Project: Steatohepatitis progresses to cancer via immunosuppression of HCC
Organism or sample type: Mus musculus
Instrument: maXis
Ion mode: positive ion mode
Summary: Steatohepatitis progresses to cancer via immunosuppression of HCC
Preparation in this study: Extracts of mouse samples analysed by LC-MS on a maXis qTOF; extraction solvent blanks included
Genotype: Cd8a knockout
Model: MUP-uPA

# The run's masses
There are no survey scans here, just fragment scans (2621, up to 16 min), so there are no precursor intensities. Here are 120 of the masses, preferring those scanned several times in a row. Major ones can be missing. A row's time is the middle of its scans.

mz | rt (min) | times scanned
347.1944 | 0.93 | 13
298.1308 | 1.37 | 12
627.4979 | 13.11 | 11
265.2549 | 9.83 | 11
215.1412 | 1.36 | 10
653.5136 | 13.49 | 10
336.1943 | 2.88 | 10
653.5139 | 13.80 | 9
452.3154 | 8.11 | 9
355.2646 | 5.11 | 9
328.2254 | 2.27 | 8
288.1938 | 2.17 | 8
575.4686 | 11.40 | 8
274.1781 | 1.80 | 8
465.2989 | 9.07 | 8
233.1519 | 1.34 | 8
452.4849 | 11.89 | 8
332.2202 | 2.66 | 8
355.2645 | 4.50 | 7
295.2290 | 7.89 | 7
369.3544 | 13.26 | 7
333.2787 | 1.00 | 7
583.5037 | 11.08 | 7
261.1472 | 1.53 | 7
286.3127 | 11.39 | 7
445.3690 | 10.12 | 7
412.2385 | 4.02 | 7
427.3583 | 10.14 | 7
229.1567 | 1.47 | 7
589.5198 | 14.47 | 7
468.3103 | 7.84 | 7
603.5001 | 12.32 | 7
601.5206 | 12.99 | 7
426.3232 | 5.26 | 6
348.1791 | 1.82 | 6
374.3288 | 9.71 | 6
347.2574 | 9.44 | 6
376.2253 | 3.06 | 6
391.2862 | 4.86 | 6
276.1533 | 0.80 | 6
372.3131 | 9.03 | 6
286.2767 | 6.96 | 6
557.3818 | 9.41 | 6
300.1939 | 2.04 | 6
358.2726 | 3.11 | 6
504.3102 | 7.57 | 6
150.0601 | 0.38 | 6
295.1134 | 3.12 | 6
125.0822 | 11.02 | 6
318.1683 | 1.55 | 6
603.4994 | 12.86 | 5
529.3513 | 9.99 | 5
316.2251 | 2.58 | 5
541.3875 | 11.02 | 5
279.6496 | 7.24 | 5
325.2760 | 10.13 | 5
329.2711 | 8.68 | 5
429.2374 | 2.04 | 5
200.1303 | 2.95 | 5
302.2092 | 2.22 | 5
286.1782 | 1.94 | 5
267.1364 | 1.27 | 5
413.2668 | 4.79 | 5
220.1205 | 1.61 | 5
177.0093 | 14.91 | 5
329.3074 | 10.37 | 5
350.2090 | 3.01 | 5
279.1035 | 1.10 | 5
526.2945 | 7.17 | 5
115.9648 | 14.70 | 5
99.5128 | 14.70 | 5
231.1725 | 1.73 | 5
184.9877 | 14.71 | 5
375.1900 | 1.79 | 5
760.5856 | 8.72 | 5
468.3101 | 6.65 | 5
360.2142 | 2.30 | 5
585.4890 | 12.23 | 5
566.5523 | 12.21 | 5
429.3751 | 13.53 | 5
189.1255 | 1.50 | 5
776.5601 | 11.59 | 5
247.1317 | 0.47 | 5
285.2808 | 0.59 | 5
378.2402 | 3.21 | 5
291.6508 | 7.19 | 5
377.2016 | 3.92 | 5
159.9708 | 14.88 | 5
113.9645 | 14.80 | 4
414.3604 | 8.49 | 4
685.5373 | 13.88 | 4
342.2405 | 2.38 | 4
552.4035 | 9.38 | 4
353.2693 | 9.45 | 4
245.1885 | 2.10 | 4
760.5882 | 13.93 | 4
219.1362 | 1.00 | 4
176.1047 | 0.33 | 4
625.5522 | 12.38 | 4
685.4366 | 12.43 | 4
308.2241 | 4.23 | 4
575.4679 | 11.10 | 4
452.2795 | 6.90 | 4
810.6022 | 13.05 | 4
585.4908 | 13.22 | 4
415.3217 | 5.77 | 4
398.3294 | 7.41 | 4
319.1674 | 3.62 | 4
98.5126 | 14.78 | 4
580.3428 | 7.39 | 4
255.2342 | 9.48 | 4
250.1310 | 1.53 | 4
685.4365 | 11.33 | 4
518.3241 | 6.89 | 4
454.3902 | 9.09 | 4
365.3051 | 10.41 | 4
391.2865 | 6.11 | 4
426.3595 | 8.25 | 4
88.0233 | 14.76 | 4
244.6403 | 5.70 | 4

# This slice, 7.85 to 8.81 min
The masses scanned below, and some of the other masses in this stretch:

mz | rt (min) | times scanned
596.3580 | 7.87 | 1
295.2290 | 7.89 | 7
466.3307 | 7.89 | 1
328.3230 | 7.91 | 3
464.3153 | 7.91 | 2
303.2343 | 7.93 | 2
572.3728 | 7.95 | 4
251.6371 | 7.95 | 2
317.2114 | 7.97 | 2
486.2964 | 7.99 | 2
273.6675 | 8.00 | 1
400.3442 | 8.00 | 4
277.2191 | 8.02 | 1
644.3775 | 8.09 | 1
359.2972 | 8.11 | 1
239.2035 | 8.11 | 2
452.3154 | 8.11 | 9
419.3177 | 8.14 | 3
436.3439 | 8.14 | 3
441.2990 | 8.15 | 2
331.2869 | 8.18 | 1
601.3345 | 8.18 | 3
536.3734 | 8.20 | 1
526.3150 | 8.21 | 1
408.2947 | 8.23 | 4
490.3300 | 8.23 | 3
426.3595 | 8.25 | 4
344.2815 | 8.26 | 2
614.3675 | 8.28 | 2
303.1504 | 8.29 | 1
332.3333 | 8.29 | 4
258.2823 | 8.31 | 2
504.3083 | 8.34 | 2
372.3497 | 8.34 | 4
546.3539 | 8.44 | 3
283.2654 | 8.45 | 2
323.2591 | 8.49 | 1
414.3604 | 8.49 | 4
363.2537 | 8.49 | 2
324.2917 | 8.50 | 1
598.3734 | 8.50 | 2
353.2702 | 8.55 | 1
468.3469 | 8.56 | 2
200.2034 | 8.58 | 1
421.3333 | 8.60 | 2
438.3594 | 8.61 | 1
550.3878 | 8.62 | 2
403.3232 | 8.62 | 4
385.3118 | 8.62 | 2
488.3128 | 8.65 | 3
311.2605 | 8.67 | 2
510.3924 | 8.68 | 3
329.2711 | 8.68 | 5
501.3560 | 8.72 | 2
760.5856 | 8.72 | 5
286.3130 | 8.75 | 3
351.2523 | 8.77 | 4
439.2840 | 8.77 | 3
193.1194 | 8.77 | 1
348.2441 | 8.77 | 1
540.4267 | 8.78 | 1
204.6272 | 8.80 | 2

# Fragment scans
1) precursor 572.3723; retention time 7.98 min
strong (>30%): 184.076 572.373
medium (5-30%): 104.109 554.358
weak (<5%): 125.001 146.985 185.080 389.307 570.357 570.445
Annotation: Lipid LPC 22:4 (C30H54NO7P, [M+H]+); chains and positions are not fixed.

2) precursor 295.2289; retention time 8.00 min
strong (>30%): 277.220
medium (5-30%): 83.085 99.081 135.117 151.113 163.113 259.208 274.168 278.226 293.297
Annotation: Ion C18H31O3+, likely [M+H]+ of C18H30O3; structure open. Likely class: Fatty Acyls.

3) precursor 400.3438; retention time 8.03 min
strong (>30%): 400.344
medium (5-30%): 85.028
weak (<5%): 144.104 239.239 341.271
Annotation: [M+H]+ of CAR 16:0, C23H45NO4 (rule-based lipid annotation). The spectrum gives chain length, not branching or attachment site.

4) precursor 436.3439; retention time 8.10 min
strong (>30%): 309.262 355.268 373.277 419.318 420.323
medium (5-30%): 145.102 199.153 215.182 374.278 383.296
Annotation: Mass differences fit NH3 to 419.318. Ion formula C26H46NO4+; adduct and structure open. This scan alone may not settle the call.

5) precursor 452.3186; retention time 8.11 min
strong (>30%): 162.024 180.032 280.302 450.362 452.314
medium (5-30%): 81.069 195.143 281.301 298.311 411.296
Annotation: Ion formula probably C22H47NO6P+. This scan alone may not settle the call.

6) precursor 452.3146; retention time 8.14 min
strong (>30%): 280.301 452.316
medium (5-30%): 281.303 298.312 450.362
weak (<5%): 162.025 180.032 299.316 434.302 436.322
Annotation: Probably LPE O-17:1, C22H46NO6P, as [M+H]+.

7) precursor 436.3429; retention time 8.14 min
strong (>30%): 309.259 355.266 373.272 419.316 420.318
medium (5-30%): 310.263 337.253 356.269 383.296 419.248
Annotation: Ion C26H46NO4+, likely [M+NH4]+ of C26H42O4; structure open. Likely class: Steroids and steroid derivatives.
Structure candidates for C26H42O4 [M+NH4]+, most likely first:
CCOC(=O)CCC(C)C1CCC2C3CCC4CC(O)CCC4(C)C3CC(=O)C12C (in silico) (0.10)
other (0.90)

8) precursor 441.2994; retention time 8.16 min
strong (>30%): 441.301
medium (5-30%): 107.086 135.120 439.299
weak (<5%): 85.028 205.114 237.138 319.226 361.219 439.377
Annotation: Appears at about the same time as scan 7, and the two masses fit one molecule, C26H42O4, as [M+NH4]+ there and [M+Na]+ here. So this ion is probably C26H42NaO4+.

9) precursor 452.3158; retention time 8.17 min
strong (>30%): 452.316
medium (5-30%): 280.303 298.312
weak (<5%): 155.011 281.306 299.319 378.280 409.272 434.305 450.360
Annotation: Mass differences fit H2O to 434.305. A weak lead: LPE O-17:1, C22H46NO6P, [M+H]+.

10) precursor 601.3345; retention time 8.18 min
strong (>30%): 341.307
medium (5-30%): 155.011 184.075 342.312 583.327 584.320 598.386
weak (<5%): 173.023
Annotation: Mass differences fit H2O to 583.327. Probably LPI 18:0, C27H53O12P, as [M+H]+.

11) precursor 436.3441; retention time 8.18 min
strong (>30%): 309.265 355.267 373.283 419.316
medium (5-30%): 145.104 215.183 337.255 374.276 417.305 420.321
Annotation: Mass differences fit NH3 to 419.316. Ion formula probably C26H46NO4+.

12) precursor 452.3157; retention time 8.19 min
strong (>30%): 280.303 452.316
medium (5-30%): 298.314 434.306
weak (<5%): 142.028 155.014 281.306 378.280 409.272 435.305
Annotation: Mass differences fit H2O to 434.306. A weak lead: LPE O-17:1, C22H46NO6P, [M+H]+.

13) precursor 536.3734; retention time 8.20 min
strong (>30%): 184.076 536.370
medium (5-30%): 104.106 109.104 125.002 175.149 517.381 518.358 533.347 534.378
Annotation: Fragments are those of a lysophosphatidylcholine. Mass fits LPC 19:1, C27H54NO7P, as [M+H]+. The chain is known only by its carbons and double bonds.

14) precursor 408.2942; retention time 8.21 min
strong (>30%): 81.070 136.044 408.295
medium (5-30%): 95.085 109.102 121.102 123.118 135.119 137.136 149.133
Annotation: Ion C24H42NO2S+, likely [M+H]+ of C24H41NO2S; structure open. Likely class: Prenol lipids.
Structure candidates for C24H41NO2S [M+H]+, most likely first:
COC(=O)C(N)CSCC=C(C)CCC=C(C)CCC=C(C)CCC=C(C)C (0.33)
COC(=O)C(CS)NCC=C(C)CCC=C(C)CCC=C(C)CCC=C(C)C (0.05)
COC(=O)C(N)CSC(C=C(C)CCC=C(C)C)CC=C(C)CCC=C(C)C (0.03)
other (0.59)

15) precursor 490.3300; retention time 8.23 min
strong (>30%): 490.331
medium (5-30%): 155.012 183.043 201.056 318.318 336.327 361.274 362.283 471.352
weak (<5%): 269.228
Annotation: A weak lead: LPE O-20:3, C25H48NO6P, [M+H]+. This scan alone may not settle the call.

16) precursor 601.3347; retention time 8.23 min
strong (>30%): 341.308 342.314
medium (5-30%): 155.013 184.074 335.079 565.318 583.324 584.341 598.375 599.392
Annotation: Mass differences fit H2O to 583.324. Probably LPI 18:0, C27H53O12P, as [M+H]+.

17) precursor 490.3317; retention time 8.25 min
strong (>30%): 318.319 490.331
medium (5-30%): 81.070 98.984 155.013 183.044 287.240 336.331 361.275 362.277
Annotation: A weak lead: LPE O-20:3, C25H48NO6P, [M+H]+. This scan alone may not settle the call.

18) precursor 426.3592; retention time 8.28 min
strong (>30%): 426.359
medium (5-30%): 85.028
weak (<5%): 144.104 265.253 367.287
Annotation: Ion formula C25H48NO4+; adduct and structure open. Likely class: Fatty Acyls.

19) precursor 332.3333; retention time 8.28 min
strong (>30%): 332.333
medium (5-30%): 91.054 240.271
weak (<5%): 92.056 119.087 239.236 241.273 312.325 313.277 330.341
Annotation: Tentatively Benzyl-dimethyl-tetradecylammonium, CCCCCCCCCCCCCC[N+](C)(C)Cc1ccccc1 or a related isomer (C23H42N, [M]+). Likely class: Benzene and substituted derivatives.

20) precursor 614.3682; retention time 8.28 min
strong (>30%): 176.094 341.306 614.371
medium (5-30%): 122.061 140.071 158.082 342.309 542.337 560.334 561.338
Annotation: Mass differences fit 3 H2O to 560.334.

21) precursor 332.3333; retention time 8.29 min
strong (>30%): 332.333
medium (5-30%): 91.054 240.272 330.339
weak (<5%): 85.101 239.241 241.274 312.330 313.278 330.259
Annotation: [M]+ of C23H42N; probably Benzyl-dimethyl-tetradecylammonium, CCCCCCCCCCCCCC[N+](C)(C)Cc1ccccc1 or a near isomer. Likely class: Benzene and substituted derivatives.

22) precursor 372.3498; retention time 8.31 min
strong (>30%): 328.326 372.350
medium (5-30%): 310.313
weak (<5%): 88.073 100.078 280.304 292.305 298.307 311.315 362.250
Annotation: Ion formula C22H46NO3+; adduct and structure open. This scan alone may not settle the call.

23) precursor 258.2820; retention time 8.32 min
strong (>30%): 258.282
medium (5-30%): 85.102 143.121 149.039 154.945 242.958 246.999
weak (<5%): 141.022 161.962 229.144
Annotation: Ion formula probably C16H36NO+. Possibly formed in the source.

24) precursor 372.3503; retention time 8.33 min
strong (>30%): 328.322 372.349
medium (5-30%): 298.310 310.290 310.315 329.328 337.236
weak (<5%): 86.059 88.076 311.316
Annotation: Ion formula C22H46NO3+; adduct and structure open. This scan alone may not settle the call.

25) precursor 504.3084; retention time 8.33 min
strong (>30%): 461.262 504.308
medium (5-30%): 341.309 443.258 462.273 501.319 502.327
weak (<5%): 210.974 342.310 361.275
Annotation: Probably LPE 18:0, C23H48NO7P, as [M+Na]+.

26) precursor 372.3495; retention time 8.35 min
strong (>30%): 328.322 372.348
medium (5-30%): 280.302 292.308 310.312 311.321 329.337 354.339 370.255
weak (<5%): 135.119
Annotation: Mass differences fit H2O to 354.339. Ion formula probably C22H46NO3+.

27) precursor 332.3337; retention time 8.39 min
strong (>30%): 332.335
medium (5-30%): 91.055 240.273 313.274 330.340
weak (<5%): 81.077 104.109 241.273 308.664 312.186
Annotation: Ion formula probably C23H42N+.

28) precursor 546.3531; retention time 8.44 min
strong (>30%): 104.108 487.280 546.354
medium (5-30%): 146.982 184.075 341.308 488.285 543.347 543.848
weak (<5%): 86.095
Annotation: Tentative: LPC 18:0 (C26H54NO7P, [M+Na]+).

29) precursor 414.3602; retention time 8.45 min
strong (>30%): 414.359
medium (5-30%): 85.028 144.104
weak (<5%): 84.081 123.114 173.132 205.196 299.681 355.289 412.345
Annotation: Mass differences fit C3H9N to 355.289. Ion formula probably C24H48NO4+. Likely class: Fatty Acyls.

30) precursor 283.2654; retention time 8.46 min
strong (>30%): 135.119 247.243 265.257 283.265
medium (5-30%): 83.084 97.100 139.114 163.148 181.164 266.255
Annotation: Mass differences fit 2 H2O to 247.243. Ion formula C18H35O2+; adduct and structure open.

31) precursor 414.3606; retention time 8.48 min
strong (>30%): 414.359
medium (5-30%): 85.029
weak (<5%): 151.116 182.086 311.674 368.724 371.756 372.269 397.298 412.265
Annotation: Ion formula probably C24H48NO4+. This scan alone may not settle the call.

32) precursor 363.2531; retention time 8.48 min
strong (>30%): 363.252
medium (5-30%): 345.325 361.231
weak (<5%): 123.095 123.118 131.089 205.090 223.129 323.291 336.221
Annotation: Ion formula probably C22H35O4+. This scan alone may not settle the call.

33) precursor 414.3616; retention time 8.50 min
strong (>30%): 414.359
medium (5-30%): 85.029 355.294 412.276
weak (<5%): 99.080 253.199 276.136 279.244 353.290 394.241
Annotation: Ion formula probably C24H48NO4+. This scan alone may not settle the call.

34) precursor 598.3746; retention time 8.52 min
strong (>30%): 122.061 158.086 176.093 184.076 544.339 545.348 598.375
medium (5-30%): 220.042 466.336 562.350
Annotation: Mass differences fit 2 H2O to 562.350, 3 H2O to 544.339.

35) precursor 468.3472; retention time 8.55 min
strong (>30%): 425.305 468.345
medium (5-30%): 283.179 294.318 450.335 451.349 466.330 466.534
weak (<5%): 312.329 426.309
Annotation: Mass differences fit H2O to 450.335. A weak lead: LPE O-18:0, C23H50NO6P, [M+H]+.

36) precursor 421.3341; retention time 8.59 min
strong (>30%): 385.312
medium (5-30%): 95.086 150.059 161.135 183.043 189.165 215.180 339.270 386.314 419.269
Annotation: Mass differences fit 2 H2O to 385.312. Tentatively CCOC(=O)CCC(C)C1CCC2C3CCC4CC(O)CCC4(C)C3CC(O)C12C or a related isomer (C26H44O4, [M+H]+).
Structure candidates for C26H44O4 [M+H]+, most likely first:
CCOC(=O)CCC(C)C1CCC2C3CCC4CC(O)CCC4(C)C3CC(O)C12C (0.19)
CCOC(=O)CCC(C)C1CCC2C3CC(O)C4CC(O)CCC4(C)C3CCC12C (0.06)
CCOC(=O)CCC(C)C1CCC2C3C(O)CC4CC(O)CCC4(C)C3CCC12C (0.05)
other (0.70)

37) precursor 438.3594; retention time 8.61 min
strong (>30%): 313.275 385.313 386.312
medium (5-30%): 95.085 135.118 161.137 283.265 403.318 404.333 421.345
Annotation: Elutes with scan 36, and together they fit one molecule, C26H44O4, as [M+H]+ there and [M+NH4]+ here. The ion is then C26H48NO4+.
Structure candidates for C26H44O4 [M+NH4]+, most likely first:
Obeticholic acid, CCC1C(O)C2C3CCC(C(C)CCC(=O)O)C3(C)CCC2C2(C)CCC(O)CC12 (0.21)
COC(=O)CCC(C)C1CCC2C3C(CCC12C)C1(C)CCC(O)CC1CC3(C)O (0.13)
CCC1CC(O)CC2CC(O)C3C4CCC(C(C)CCC(=O)O)C4(C)CCC3C12C (0.08)
CCC1C(O)C2C(CCC3(C)C(C(C)CCC(=O)O)CCC23)C2C(C)CC(O)CC12 (0.08)
COC(=O)CCCC(C)C1CCC2C3C(O)CC4CC(O)CCC4(C)C3CCC12C (in silico) (0.03)
other (0.47)

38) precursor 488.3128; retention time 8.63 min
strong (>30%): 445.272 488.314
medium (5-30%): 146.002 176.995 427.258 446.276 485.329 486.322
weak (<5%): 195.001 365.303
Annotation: A weak lead: LPE O-18:1, C23H48NO6P, [M+Na]+.

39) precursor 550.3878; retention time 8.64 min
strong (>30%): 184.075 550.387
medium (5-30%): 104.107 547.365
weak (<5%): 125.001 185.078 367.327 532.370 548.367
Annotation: [M+H]+ of LPC 20:1, C28H56NO7P (rule-based lipid annotation). The chain is known only by its carbons and double bonds.

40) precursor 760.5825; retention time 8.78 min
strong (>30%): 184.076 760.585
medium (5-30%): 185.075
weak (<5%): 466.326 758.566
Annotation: Ion C42H83NO8P+, likely [M+H]+ of C42H82NO8P; structure open. Likely class: Glycerophospholipids.

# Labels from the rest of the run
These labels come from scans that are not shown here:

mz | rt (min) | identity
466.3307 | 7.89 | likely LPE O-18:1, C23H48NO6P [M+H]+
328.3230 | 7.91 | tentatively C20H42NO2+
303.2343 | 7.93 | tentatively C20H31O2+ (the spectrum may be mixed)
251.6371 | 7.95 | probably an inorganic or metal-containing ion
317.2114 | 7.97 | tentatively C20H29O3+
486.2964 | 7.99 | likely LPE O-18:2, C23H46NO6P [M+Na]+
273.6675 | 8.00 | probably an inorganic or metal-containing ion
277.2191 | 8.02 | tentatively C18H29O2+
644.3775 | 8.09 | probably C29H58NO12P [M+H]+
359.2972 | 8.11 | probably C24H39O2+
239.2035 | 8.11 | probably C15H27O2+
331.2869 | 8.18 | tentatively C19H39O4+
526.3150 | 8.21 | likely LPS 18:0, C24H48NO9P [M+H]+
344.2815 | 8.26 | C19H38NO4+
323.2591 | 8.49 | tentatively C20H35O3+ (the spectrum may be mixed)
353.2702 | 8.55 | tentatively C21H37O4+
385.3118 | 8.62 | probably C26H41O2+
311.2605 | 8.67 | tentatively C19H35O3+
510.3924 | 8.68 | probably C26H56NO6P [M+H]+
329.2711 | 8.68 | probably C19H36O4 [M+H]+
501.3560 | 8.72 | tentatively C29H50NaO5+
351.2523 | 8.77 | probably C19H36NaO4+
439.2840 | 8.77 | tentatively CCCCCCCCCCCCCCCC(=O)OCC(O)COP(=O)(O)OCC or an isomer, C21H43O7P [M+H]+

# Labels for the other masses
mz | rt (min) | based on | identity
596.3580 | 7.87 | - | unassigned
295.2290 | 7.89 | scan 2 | probably C18H30O3 [M+H]+
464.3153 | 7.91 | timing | probably [M+H]+ of the molecule that gives 486.2964 (likely LPE O-18:2)
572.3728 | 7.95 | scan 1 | LPC 22:4, C30H54NO7P [M+H]+
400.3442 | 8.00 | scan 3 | CAR 16:0, C23H45NO4 [M+H]+
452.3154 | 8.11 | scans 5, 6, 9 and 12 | likely LPE O-17:1, C22H46NO6P [M+H]+
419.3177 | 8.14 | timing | probably [M+H]+ of the molecule that gives 436.3439 (C26H42O4)
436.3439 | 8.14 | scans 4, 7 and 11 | probably C26H42O4 [M+NH4]+
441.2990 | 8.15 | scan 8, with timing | probably [M+Na]+ of the molecule that gives 436.3439 (C26H42O4)
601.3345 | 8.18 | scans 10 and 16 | likely LPI 18:0, C27H53O12P [M+H]+
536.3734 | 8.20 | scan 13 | LPC 19:1, C27H54NO7P [M+H]+
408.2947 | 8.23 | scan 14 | probably C24H41NO2S [M+H]+
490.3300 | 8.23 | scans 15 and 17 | tentatively LPE O-20:3, C25H48NO6P [M+H]+
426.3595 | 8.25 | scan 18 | C25H48NO4+
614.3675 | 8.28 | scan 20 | unassigned
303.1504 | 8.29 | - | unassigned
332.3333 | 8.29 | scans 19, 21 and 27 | likely Benzyl-dimethyl-tetradecylammonium or an isomer, C23H42N [M]+, usually a lab contaminant
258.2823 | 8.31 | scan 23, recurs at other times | tentatively C16H36NO+ (perhaps background, or a peak's tail)
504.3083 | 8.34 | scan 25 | likely LPE 18:0, C23H48NO7P [M+Na]+
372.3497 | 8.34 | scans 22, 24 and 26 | probably C22H46NO3+
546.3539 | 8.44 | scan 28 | tentatively LPC 18:0 or an isomer, C26H54NO7P [M+Na]+
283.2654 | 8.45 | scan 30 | probably C18H35O2+
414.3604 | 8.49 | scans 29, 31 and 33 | tentatively C24H48NO4+
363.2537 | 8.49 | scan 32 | tentatively C22H35O4+
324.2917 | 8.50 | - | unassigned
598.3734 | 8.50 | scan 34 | unassigned
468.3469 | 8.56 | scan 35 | tentatively LPE O-18:0, C23H50NO6P [M+H]+
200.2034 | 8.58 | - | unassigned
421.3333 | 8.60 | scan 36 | tentatively CCOC(=O)CCC(C)C1CCC2C3CCC4CC(O)CCC4(C)C3CC(O)C12C or an isomer, C26H44O4 [M+H]+
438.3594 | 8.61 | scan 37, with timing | probably [M+NH4]+ of the molecule that gives 421.3333 (C26H44O4)
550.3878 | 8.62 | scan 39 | LPC 20:1, C28H56NO7P [M+H]+
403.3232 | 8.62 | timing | probably [M+H-H2O]+ of the molecule that gives 421.3333 (C26H44O4)
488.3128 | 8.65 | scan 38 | tentatively LPE O-18:1, C23H48NO6P [M+Na]+
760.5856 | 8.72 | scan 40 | probably C42H82NO8P [M+H]+
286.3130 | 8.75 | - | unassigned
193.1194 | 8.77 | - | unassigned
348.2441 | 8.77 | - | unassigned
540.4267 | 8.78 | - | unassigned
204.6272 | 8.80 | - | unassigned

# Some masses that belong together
- At 7.99 min, 2 masses probably come from one molecule, likely LPE O-18:2 (C23H46NO6P): 486.2964 [M+Na]+ and 464.3153 [M+H]+.
- At 8.14 min, 3 masses probably come from one molecule, C26H42O4: 436.3439 [M+NH4]+, 419.3177 [M+H]+ and 441.2990 [M+Na]+.
- At 8.60 min, 3 masses probably come from one molecule, tentatively CCOC(=O)CCC(C)C1CCC2C3CCC4CC(O)CCC4(C)C3CC(O)C12C or an isomer (C26H44O4): 421.3333 [M+H]+, 438.3594 [M+NH4]+ and 403.3232 [M+H-H2O]+.